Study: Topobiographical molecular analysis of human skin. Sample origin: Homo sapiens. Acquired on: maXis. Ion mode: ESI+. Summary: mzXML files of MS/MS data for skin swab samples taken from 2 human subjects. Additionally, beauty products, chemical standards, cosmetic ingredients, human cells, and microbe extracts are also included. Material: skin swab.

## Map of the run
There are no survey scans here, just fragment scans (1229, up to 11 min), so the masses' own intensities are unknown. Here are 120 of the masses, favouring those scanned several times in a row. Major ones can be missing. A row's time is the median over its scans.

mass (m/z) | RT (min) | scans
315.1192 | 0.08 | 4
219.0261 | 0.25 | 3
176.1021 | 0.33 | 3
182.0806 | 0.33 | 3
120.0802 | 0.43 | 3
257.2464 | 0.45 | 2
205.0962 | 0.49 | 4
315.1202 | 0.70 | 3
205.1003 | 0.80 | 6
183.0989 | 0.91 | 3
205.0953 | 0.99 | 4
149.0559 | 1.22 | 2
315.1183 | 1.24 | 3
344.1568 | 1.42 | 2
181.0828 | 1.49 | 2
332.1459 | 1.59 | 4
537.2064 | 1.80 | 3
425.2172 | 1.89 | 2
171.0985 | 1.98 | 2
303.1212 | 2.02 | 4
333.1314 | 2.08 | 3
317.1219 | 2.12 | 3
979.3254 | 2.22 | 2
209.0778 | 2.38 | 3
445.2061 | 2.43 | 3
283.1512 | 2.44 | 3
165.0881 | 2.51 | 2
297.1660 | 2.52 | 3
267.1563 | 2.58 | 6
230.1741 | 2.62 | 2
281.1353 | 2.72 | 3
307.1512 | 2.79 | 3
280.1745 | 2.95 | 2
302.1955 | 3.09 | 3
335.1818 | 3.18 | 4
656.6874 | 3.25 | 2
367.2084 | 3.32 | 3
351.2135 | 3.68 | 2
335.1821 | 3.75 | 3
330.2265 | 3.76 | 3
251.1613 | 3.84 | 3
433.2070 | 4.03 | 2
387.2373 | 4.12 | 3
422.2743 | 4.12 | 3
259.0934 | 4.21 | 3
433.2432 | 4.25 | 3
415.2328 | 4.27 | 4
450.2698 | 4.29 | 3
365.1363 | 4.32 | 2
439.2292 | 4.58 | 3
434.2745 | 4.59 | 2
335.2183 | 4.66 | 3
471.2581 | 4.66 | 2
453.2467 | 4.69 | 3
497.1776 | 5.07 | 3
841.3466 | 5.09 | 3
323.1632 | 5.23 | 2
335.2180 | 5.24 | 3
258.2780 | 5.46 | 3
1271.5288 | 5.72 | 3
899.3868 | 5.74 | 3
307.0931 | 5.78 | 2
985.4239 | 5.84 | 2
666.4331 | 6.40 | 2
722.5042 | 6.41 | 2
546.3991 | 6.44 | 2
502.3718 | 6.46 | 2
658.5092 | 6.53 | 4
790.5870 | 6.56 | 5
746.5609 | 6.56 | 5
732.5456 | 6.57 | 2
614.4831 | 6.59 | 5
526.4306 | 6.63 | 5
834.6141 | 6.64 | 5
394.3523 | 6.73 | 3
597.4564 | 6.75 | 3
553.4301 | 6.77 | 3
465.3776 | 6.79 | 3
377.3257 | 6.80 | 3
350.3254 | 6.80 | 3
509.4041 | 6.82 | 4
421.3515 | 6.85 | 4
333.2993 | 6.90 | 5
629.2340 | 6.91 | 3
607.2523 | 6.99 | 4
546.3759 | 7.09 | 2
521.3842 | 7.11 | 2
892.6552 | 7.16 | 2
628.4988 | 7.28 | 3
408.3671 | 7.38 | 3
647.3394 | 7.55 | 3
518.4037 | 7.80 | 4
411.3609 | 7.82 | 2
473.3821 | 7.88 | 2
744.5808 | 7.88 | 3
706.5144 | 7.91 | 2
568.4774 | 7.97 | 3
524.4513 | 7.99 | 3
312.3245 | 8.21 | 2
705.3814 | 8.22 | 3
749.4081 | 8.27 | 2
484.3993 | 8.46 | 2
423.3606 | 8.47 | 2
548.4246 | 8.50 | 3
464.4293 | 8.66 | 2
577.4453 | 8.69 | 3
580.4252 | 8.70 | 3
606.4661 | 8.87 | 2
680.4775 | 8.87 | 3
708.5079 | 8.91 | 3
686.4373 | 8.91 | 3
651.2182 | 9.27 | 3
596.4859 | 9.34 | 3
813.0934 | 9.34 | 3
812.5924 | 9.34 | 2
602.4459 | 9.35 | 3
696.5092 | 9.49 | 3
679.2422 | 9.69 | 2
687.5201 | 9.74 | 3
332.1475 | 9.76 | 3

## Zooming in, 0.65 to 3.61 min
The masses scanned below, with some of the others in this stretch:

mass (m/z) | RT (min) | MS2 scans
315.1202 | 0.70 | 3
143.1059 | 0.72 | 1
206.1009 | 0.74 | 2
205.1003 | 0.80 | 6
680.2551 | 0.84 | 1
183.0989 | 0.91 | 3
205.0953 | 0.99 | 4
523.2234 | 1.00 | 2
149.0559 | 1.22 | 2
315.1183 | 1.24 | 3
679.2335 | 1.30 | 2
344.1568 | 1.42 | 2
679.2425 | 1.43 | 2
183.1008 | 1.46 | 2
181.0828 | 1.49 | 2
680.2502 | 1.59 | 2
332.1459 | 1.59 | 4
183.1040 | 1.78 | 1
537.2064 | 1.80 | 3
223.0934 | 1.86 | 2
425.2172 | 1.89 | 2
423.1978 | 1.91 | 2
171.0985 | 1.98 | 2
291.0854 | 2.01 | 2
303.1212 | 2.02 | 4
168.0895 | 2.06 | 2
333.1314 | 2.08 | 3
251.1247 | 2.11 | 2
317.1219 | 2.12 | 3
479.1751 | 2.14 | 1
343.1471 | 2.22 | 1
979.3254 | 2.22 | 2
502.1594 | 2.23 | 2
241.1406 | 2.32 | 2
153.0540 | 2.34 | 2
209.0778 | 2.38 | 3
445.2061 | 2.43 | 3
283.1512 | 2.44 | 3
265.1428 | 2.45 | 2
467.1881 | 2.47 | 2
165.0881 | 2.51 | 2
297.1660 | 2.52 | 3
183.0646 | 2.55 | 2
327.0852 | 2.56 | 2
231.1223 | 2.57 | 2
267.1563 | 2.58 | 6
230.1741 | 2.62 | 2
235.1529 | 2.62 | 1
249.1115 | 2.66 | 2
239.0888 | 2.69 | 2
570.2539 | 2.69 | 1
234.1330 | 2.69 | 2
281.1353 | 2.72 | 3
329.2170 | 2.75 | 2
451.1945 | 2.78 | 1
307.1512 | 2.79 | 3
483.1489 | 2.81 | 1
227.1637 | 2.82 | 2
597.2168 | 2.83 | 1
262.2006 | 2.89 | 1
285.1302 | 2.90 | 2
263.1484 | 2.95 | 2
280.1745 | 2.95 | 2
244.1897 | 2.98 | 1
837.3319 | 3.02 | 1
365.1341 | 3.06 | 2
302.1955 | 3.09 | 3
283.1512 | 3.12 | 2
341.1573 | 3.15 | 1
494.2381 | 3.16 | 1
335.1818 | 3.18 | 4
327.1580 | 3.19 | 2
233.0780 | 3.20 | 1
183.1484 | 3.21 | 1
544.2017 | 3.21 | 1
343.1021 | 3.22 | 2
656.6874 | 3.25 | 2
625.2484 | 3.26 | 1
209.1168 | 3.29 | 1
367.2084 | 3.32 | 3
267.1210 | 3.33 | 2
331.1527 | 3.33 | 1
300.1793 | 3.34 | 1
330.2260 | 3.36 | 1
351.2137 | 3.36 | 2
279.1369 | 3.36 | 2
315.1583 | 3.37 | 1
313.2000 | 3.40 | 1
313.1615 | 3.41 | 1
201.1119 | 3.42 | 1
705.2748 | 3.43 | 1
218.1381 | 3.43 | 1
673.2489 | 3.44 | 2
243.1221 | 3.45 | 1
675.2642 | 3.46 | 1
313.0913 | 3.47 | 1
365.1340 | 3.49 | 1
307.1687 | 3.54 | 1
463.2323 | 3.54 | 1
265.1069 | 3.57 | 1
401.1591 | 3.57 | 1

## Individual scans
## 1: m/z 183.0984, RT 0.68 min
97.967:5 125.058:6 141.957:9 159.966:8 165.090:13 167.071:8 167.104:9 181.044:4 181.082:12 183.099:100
Tentative composition C6H11N6O+. The call may need more than this one scan.

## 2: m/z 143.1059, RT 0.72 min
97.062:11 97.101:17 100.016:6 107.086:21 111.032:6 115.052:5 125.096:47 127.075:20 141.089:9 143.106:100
Fragment formulas: 127.075 C7H11O2+, 125.096 C8H13O+, 107.086 C8H11+, 97.101 C7H13+. Likely formula C8H14O2 ([M+H]+, ion C8H15O2+). Confidence 0.76.
Ranked candidates for C8H14O2 [M+H]+: CCCC1CCCC(=O)O1, p=32% | gamma-Octanolactone, CCCCC1CCC(=O)O1, p=4% | 5,5-dimethyloxepan-2-one, CC1(C)CCOC(=O)CC1, p=4% | not listed, p=60%

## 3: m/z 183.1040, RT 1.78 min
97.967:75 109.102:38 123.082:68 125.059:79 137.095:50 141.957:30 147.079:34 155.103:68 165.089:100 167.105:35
Likely formula C10H14O3 ([M+H]+, ion C10H15O3+).

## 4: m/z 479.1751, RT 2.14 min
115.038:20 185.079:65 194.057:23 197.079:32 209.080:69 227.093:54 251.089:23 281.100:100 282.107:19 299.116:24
Peaks explained: 281.100 C14H17O6+, 209.080 C11H13O4+. Likely Kelampayoside A, COc1cc(OC2OC(COC3OCC(O)(CO)C3O)C(O)C(O)C2O)cc(OC)c1OC or a close isomer (C20H30O13, [M+H]+). Confidence 0.85. Class: Organooxygen compounds.
Ranked candidates for C20H30O13 [M+H]+: Kelampayoside A, COc1cc(OC2OC(COC3OCC(O)(CO)C3O)C(O)C(O)C2O)cc(OC)c1OC, p=23% | COc1cc(OC2OC(COC3OCC(O)C(O)C3O)C(O)C(O)C2O)cc(OC)c1OC, p=3% | not listed, p=74%

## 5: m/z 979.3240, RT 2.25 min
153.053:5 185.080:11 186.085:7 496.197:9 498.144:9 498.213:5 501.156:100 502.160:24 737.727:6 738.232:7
Elutes with scan 4, and together they fit one molecule, C20H30O13, as [M+H]+ there and [2M+Na]+ here. So this ion is probably C40H60NaO26+.

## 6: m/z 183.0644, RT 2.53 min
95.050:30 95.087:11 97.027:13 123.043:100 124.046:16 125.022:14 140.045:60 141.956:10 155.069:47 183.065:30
Assigned ions: 155.069 C8H11O3+, 123.043 C7H7O2+, 95.050 C6H7O+. The ion is C9H11O4+. Confidence 0.99.
Ranked candidates for C9H10O4 [M+H]+: Syringaldehyde, COc1cc(C=O)cc(OC)c1O, p=23% | 2-hydroxy-4,6-dimethoxybenzaldehyde, COc1cc(O)c(C=O)c(OC)c1, p=8% | not listed, p=69%

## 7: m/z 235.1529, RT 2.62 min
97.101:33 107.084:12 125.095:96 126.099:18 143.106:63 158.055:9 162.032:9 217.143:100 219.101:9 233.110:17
Assigned ions: 217.143 C11H21O4+, 143.106 C8H15O2+, 125.095 C8H13O+. Tentative composition C11H23O5+. Confidence 0.58.

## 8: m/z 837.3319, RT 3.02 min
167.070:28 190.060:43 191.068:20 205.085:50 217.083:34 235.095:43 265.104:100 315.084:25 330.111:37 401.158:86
The ion is C44H53O16+. Confidence 1.00.

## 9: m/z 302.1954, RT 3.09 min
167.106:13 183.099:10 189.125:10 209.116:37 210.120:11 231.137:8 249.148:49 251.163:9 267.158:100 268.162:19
Fragments: 267.158 C15H23O4+, 249.148 C15H21O3+, 209.116 C12H17O3+, 167.106 C10H15O2+. Likely formula C15H24O5 ([M+NH4]+, ion C15H28NO5+). Confidence 0.94.

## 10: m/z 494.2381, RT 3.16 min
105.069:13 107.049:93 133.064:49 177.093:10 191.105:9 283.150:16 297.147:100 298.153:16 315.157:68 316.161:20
Fragments: 315.157 C19H23O4+, 297.147 C19H21O3+, 133.064 C9H9O+, 107.049 C7H7O+. [M+NH4]+ of C25H32O9; a weak lead is O=C(CCc1ccc(O)cc1)CC(CCc1ccc(O)cc1)OC1OC(CO)C(O)C(O)C1O or something close to it. Confidence 0.58. Class: Diarylheptanoids.

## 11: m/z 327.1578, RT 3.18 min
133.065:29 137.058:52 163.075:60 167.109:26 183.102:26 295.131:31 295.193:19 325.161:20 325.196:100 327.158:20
Peaks explained: 295.131 C19H19O3+, 163.075 C10H11O2+, 137.058 C8H9O2+. The ion is C20H23O4+.

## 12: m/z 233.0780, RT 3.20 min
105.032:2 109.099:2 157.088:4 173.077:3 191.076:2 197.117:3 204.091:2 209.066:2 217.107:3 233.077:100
The ion is C11H14NaO4+. This ion alone may not settle the call.

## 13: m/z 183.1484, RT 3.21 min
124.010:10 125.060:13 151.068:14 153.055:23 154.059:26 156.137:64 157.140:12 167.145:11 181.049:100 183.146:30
Tentative composition C10H19N2O+. A better scan would help confirm this. Some main peaks are unassigned, so the spectrum may be mixed.

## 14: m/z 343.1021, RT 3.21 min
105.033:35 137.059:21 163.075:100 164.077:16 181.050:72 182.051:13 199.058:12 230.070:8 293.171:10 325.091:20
Likely formula C15H20O10 ([M+H-H2O]+, ion C15H19O9+). A better scan would help confirm this. Confidence 0.74.
Ranked candidates for C15H20O10 [M+H-H2O]+: COc1cc(C(=O)OCC2OC(O)C(O)C(O)C2O)cc(OC)c1O, p=25% | Benzoic acid + 1O, 2MeO, O-Hex, COc1cc(C(=O)OC2OC(CO)C(O)C(O)C2O)cc(OC)c1O, p=7% | Glucosyringic acid, COc1cc(C(=O)O)cc(OC)c1OC1OC(CO)C(O)C(O)C1O, p=6% | not listed, p=62%

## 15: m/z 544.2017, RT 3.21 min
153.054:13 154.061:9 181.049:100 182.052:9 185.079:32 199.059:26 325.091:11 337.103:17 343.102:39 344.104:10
Fragments: 343.102 C15H19O9+, 325.091 C15H17O8+, 199.059 C9H11O5+, 185.079 C9H13O4+, 181.049 C9H9O4+, 153.054 C8H9O3+. [M+NH4]+ of C24H30O13; a weak lead is COc1cc(C(=O)OCC2OC(Oc3cc(OC)c(OC)c(OC)c3)C(O)C(O)C2O)cc(OC)c1O or something close to it. Confidence 0.52. Class: Tannins.
Ranked candidates for C24H30O13 [M+NH4]+: COc1cc(C(=O)OCC2OC(Oc3cc(OC)c(OC)c(OC)c3)C(O)C(O)C2O)cc(OC)c1O, p=38% | not listed, p=62%

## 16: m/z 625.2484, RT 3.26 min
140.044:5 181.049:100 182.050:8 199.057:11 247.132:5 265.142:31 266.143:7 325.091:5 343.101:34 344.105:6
[M+H]+ of C30H40O14; a weak lead is COc1cc(C(=O)OCC2OC(OC3CC4(C)COC(C)(C3)C4(O)C=CC(C)=CC(=O)O)C(O)C(O)C2O)cc(OC)c1O or something close to it. Confidence 0.60.

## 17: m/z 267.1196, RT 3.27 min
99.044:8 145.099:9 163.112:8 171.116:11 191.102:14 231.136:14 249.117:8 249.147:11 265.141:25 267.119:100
Tentative composition C14H19O5+. A better scan would help confirm this.

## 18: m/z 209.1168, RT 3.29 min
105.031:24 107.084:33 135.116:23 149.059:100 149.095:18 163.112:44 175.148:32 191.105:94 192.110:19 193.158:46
Assigned ions: 191.105 C12H15O2+, 163.112 C11H15O+, 149.059 C9H9O2+, 107.084 C8H11+. The ion is C12H17O3+. Confidence 0.99.

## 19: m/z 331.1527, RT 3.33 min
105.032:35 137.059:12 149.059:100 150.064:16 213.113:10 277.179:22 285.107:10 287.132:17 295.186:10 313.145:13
Fragment formulas: 313.145 C19H21O4+, 285.107 C17H17O4+, 213.113 C11H17O4+, 149.059 C9H9O2+, 137.059 C8H9O2+, 105.032 C7H5O+. Tentative composition C19H23O5+. Confidence 0.68.

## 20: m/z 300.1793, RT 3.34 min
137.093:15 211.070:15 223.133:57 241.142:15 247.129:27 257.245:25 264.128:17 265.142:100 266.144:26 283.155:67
Tentative composition C15H26NO5+. Confidence 0.84.

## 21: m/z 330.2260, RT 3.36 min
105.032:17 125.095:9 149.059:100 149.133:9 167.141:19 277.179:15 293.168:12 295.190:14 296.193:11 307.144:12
Fragment formulas: 167.141 C11H19O+, 149.059 C9H9O2+. Tentative composition C17H32NO5+. Confidence 0.57.

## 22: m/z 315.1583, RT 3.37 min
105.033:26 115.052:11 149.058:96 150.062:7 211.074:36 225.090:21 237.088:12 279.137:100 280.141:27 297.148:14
Likely calcium adduct ion: CaC13H27N2O4+. Confidence 0.55.

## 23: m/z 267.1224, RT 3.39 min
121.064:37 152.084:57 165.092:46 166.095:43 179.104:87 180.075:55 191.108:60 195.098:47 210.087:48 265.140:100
Likely formula C14H18O5 ([M+H]+, ion C14H19O5+). A better scan would help confirm this. Confidence 0.76.

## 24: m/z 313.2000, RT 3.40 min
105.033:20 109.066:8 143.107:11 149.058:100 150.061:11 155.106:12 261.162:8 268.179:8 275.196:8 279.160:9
Assigned ions: 155.106 C9H15O2+, 149.058 C9H9O2+, 105.033 C7H5O+. Tentative composition C17H29O5+. Confidence 0.87.
Ranked candidates for C17H28O5 [M+H]+: Arteether, CCOC1OC2OC3(C)CCC4C(C)CCC(C1C)C24OO3, p=25% | not listed, p=75%

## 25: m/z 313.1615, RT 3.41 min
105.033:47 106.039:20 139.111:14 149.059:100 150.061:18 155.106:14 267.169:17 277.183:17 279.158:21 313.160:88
Likely formula C14H26O6 ([M+Na]+, ion C14H26NaO6+). Confidence 0.93. Class: Fatty Acyls. This ion alone may not settle the call.

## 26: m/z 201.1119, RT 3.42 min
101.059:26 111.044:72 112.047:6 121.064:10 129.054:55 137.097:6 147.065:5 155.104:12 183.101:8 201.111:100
Fragments: 155.104 C9H15O2+, 129.054 C6H9O3+, 111.044 C6H7O2+, 101.059 C5H9O2+. Tentative composition C10H17O4+. Confidence 0.90.
Ranked candidates for C10H16O4 [M+H]+: 1,6-dioxacyclododecane-7,12-dione, O=C1CCCCC(=O)OCCCCO1, p=18% | 3-methyl-1,5-dioxacycloundecane-6,11-dione, CC1COC(=O)CCCCC(=O)OC1, p=7% | 2,3-dimethyl-1,4-dioxecane-5,10-dione, CC1OC(=O)CCCCC(=O)OC1C, p=4% | 2,2-dimethyl-1,4-dioxecane-5,10-dione, CC1(C)COC(=O)CCCCC(=O)O1, p=4% | not listed, p=67%

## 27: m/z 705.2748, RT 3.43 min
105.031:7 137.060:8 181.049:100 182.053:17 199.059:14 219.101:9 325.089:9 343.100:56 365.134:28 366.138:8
Assigned product ions: 343.100 C15H19O9+, 219.101 C13H15O3+, 199.059 C9H11O5+, 181.049 C9H9O4+. Likely formula C35H44O15 ([M+H]+, ion C35H45O15+). Confidence 0.93.
Ranked candidates for C35H44O15 [M+H]+: COc1cc(CC(CO)C(CO)Cc2ccc(OC3OC(COC(=O)c4cc(OC)c(O)c(OC)c4)C(O)C(O)C3O)c(OC)c2)ccc1O (in silico), p=16% | not listed, p=84%

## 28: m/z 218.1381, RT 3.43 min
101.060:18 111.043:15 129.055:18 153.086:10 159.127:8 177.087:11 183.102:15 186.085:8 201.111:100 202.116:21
Fragments: 201.111 C10H17O4+, 101.060 C5H9O2+. Tentative composition C10H20NO4+. Confidence 0.84.

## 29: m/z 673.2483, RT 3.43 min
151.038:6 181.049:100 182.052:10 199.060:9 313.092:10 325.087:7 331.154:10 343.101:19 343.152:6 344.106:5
Peaks explained: 343.101 C15H19O9+, 181.049 C9H9O4+. Likely formula C34H40O14 ([M+H]+, ion C34H41O14+). Confidence 0.84.

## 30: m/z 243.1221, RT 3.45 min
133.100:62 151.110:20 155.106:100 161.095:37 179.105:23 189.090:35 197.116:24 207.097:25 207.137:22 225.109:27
Peaks explained: 155.106 C9H15O2+, 133.100 C10H13+. Tentative composition C12H19O5+. Confidence 0.84.

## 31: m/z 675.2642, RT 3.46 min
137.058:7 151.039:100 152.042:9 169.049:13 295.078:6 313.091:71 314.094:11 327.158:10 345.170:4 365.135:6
Peaks explained: 313.091 C14H17O8+, 169.049 C8H9O4+, 151.039 C8H7O3+. Likely formula C34H42O14 ([M+H]+, ion C34H43O14+). Confidence 0.98. Class: Lignan glycosides.
Ranked candidates for C34H42O14 [M+H]+: COc1cc(CC(CO)C(CO)Cc2ccc(OC3OC(COC(=O)c4ccc(O)c(OC)c4)C(O)C(O)C3O)c(OC)c2)ccc1O, p=48% | not listed, p=52%

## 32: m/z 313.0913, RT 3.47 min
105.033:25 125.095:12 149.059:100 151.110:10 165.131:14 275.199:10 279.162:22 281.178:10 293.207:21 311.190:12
Tentative composition C14H17O8+. The call may need more than this one scan. Confidence 0.61.

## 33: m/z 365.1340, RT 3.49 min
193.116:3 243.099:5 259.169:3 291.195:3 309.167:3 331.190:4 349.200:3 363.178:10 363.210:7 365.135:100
Tentative composition C20H22NaO5+. This ion alone may not settle the call.

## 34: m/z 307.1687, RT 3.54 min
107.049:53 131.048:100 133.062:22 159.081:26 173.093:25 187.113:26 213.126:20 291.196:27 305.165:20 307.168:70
The ion is C21H23O2+. A better scan would help confirm this. Confidence 0.96.

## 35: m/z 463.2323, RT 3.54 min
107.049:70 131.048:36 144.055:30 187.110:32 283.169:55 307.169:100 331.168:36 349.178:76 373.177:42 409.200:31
Fragment formulas: 373.177 C25H25O3+, 349.178 C23H25O3+, 331.168 C23H23O2+, 283.169 C19H23O2+, 131.048 C9H7O+, 107.049 C7H7O+. Likely formula C25H34O8 ([M+H]+, ion C25H35O8+). Confidence 0.95.
Ranked candidates for C25H34O8 [M+H]+: OCC1OC(OC(CCCCc2ccc(O)cc2)CCc2ccc(O)cc2)C(O)C(O)C1O, p=10% | not listed, p=90%

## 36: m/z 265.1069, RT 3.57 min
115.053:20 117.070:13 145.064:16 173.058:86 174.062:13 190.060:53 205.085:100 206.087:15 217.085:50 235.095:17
Fragments: 217.085 C13H13O3+, 205.085 C12H13O3+, 173.058 C11H9O2+, 115.053 C9H7+. The ion is C14H17O5+. Confidence 1.00.

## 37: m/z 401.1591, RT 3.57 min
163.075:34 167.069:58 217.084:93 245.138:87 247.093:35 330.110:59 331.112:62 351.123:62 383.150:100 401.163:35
Fragments: 383.150 C22H23O6+, 217.084 C13H13O3+. [M+H-H2O]+ of C22H26O8; a weak lead is syringaresinol, COc1cc(C2OCC3C(c4cc(OC)c(O)c(OC)c4)OCC23)cc(OC)c1O or something close to it. Confidence 0.69.
Ranked candidates for C22H26O8 [M+H-H2O]+: syringaresinol, COc1cc(C2OCC3C(c4cc(OC)c(O)c(OC)c4)OCC23)cc(OC)c1O, p=34% | not listed, p=66%

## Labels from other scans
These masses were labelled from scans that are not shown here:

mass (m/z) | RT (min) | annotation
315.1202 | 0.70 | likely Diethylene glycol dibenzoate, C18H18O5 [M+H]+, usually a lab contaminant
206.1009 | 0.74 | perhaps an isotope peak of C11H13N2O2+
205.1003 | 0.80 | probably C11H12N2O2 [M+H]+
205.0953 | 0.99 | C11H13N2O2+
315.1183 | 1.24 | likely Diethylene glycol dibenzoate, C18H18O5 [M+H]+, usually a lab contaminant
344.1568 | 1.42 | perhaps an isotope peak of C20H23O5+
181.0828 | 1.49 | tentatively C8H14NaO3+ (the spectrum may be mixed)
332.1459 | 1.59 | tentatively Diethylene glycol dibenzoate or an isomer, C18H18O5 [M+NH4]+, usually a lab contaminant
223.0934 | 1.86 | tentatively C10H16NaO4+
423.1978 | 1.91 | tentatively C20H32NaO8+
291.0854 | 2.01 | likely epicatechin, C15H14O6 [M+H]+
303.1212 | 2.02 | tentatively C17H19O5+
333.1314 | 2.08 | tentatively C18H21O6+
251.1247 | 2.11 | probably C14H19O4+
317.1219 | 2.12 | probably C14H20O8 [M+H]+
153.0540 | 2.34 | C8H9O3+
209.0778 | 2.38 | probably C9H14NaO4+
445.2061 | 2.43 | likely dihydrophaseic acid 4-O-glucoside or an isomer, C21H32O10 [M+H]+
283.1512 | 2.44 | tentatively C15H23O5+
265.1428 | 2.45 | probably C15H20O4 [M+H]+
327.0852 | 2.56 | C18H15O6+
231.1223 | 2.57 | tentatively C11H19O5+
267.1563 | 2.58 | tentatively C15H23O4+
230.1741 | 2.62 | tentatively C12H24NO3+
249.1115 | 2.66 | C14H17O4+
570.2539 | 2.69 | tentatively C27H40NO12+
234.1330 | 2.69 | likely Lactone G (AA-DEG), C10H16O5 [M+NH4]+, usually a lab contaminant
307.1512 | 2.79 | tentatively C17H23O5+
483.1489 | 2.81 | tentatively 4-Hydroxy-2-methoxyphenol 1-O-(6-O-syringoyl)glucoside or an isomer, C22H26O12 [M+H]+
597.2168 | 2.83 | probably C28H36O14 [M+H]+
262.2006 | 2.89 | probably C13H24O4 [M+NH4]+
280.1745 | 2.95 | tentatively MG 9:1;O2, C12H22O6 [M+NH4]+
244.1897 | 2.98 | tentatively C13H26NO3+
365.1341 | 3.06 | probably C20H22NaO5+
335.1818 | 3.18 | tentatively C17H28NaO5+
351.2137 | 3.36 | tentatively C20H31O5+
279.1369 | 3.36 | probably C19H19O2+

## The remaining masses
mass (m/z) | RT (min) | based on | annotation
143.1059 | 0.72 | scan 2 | probably C8H14O2 [M+H]+
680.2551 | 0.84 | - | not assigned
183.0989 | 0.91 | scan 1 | tentatively C6H11N6O+
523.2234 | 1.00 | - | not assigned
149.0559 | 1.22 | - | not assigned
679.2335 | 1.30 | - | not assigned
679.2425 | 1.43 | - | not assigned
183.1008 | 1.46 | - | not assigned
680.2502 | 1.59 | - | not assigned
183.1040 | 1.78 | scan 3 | probably C10H14O3 [M+H]+
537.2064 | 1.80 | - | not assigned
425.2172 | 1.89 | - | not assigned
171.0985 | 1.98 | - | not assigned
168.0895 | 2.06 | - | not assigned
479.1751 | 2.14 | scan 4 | likely Kelampayoside A or an isomer, C20H30O13 [M+H]+
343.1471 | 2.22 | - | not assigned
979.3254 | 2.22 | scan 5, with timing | probably [2M+Na]+ of the molecule that gives 479.1751 (likely Kelampayoside A or an isomer)
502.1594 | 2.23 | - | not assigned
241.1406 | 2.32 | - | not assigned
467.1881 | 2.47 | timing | probably [M+Na]+ of the molecule that gives 445.2061 (likely dihydrophaseic acid 4-O-glucoside or an isomer)
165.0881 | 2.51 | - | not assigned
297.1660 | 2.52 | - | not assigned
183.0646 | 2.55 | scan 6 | C9H11O4+
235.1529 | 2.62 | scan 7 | tentatively C11H23O5+
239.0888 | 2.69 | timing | probably [M+Na]+ of the molecule that gives 234.1330 (likely Lactone G (AA-DEG)), usually a lab contaminant
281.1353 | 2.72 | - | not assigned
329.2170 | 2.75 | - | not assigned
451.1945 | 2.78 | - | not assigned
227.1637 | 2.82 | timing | probably [M+H-H2O]+ of the molecule that gives 262.2006 (C13H24O4)
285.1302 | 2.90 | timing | probably [M+Na]+ of the molecule that gives 280.1745 (tentatively MG 9:1;O2)
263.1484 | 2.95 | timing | probably [M+H]+ of the molecule that gives 280.1745 (tentatively MG 9:1;O2)
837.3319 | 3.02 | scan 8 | C44H53O16+
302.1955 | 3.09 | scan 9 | probably C15H24O5 [M+NH4]+
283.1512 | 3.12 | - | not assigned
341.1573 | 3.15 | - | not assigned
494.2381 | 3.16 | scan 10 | tentatively O=C(CCc1ccc(O)cc1)CC(CCc1ccc(O)cc1)OC1OC(CO)C(O)C(O)C1O or an isomer, C25H32O9 [M+NH4]+
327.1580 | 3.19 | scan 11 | probably C20H23O4+
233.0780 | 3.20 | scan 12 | probably C11H14NaO4+
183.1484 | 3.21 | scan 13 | tentatively C10H19N2O+ (the spectrum may be mixed)
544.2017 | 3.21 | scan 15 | tentatively COc1cc(C(=O)OCC2OC(Oc3cc(OC)c(OC)c(OC)c3)C(O)C(O)C2O)cc(OC)c1O or an isomer, C24H30O13 [M+NH4]+
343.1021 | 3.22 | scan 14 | probably C15H20O10 [M+H-H2O]+
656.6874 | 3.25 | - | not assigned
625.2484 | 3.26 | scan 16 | tentatively COc1cc(C(=O)OCC2OC(OC3CC4(C)COC(C)(C3)C4(O)C=CC(C)=CC(=O)O)C(O)C(O)C2O)cc(OC)c1O or an isomer, C30H40O14 [M+H]+
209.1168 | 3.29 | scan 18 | C12H17O3+
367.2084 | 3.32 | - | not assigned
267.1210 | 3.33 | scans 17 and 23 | probably C14H18O5 [M+H]+
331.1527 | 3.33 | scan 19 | tentatively C19H23O5+
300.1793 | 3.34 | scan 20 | tentatively C15H26NO5+
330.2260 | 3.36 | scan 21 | tentatively C17H32NO5+
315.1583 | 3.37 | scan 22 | probably a calcium adduct ion
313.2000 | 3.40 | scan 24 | tentatively C17H29O5+
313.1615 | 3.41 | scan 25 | probably C14H26O6 [M+Na]+
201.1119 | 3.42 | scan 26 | tentatively C10H17O4+
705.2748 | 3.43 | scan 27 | probably C35H44O15 [M+H]+
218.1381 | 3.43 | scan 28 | tentatively C10H20NO4+
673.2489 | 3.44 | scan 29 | probably C34H40O14 [M+H]+
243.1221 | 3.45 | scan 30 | tentatively C12H19O5+
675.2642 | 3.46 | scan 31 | probably C34H42O14 [M+H]+
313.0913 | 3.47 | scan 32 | tentatively C14H17O8+
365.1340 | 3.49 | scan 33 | tentatively C20H22NaO5+
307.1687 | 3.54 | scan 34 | probably C21H23O2+
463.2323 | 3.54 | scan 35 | probably C25H34O8 [M+H]+
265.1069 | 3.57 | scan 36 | C14H17O5+
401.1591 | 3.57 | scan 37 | tentatively syringaresinol or an isomer, C22H26O8 [M+H-H2O]+

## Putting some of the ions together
- At 2.14 min, 2 masses probably come from one molecule, likely Kelampayoside A or an isomer (C20H30O13): 479.1751 [M+H]+ and 979.3254 [2M+Na]+.
- At 2.43 min, 2 masses probably come from one molecule, likely dihydrophaseic acid 4-O-glucoside or an isomer (C21H32O10): 445.2061 [M+H]+ and 467.1881 [M+Na]+.
- At 2.69 min, 2 masses probably come from one molecule, likely Lactone G (AA-DEG) (C10H16O5), usually a lab contaminant: 234.1330 [M+NH4]+ and 239.0888 [M+Na]+.
- At 2.89 min, 2 masses probably come from one molecule, C13H24O4: 262.2006 [M+NH4]+ and 227.1637 [M+H-H2O]+.
- At 2.95 min, 3 masses probably come from one molecule, tentatively MG 9:1;O2 (C12H22O6): 280.1745 [M+NH4]+, 263.1484 [M+H]+ and 285.1302 [M+Na]+.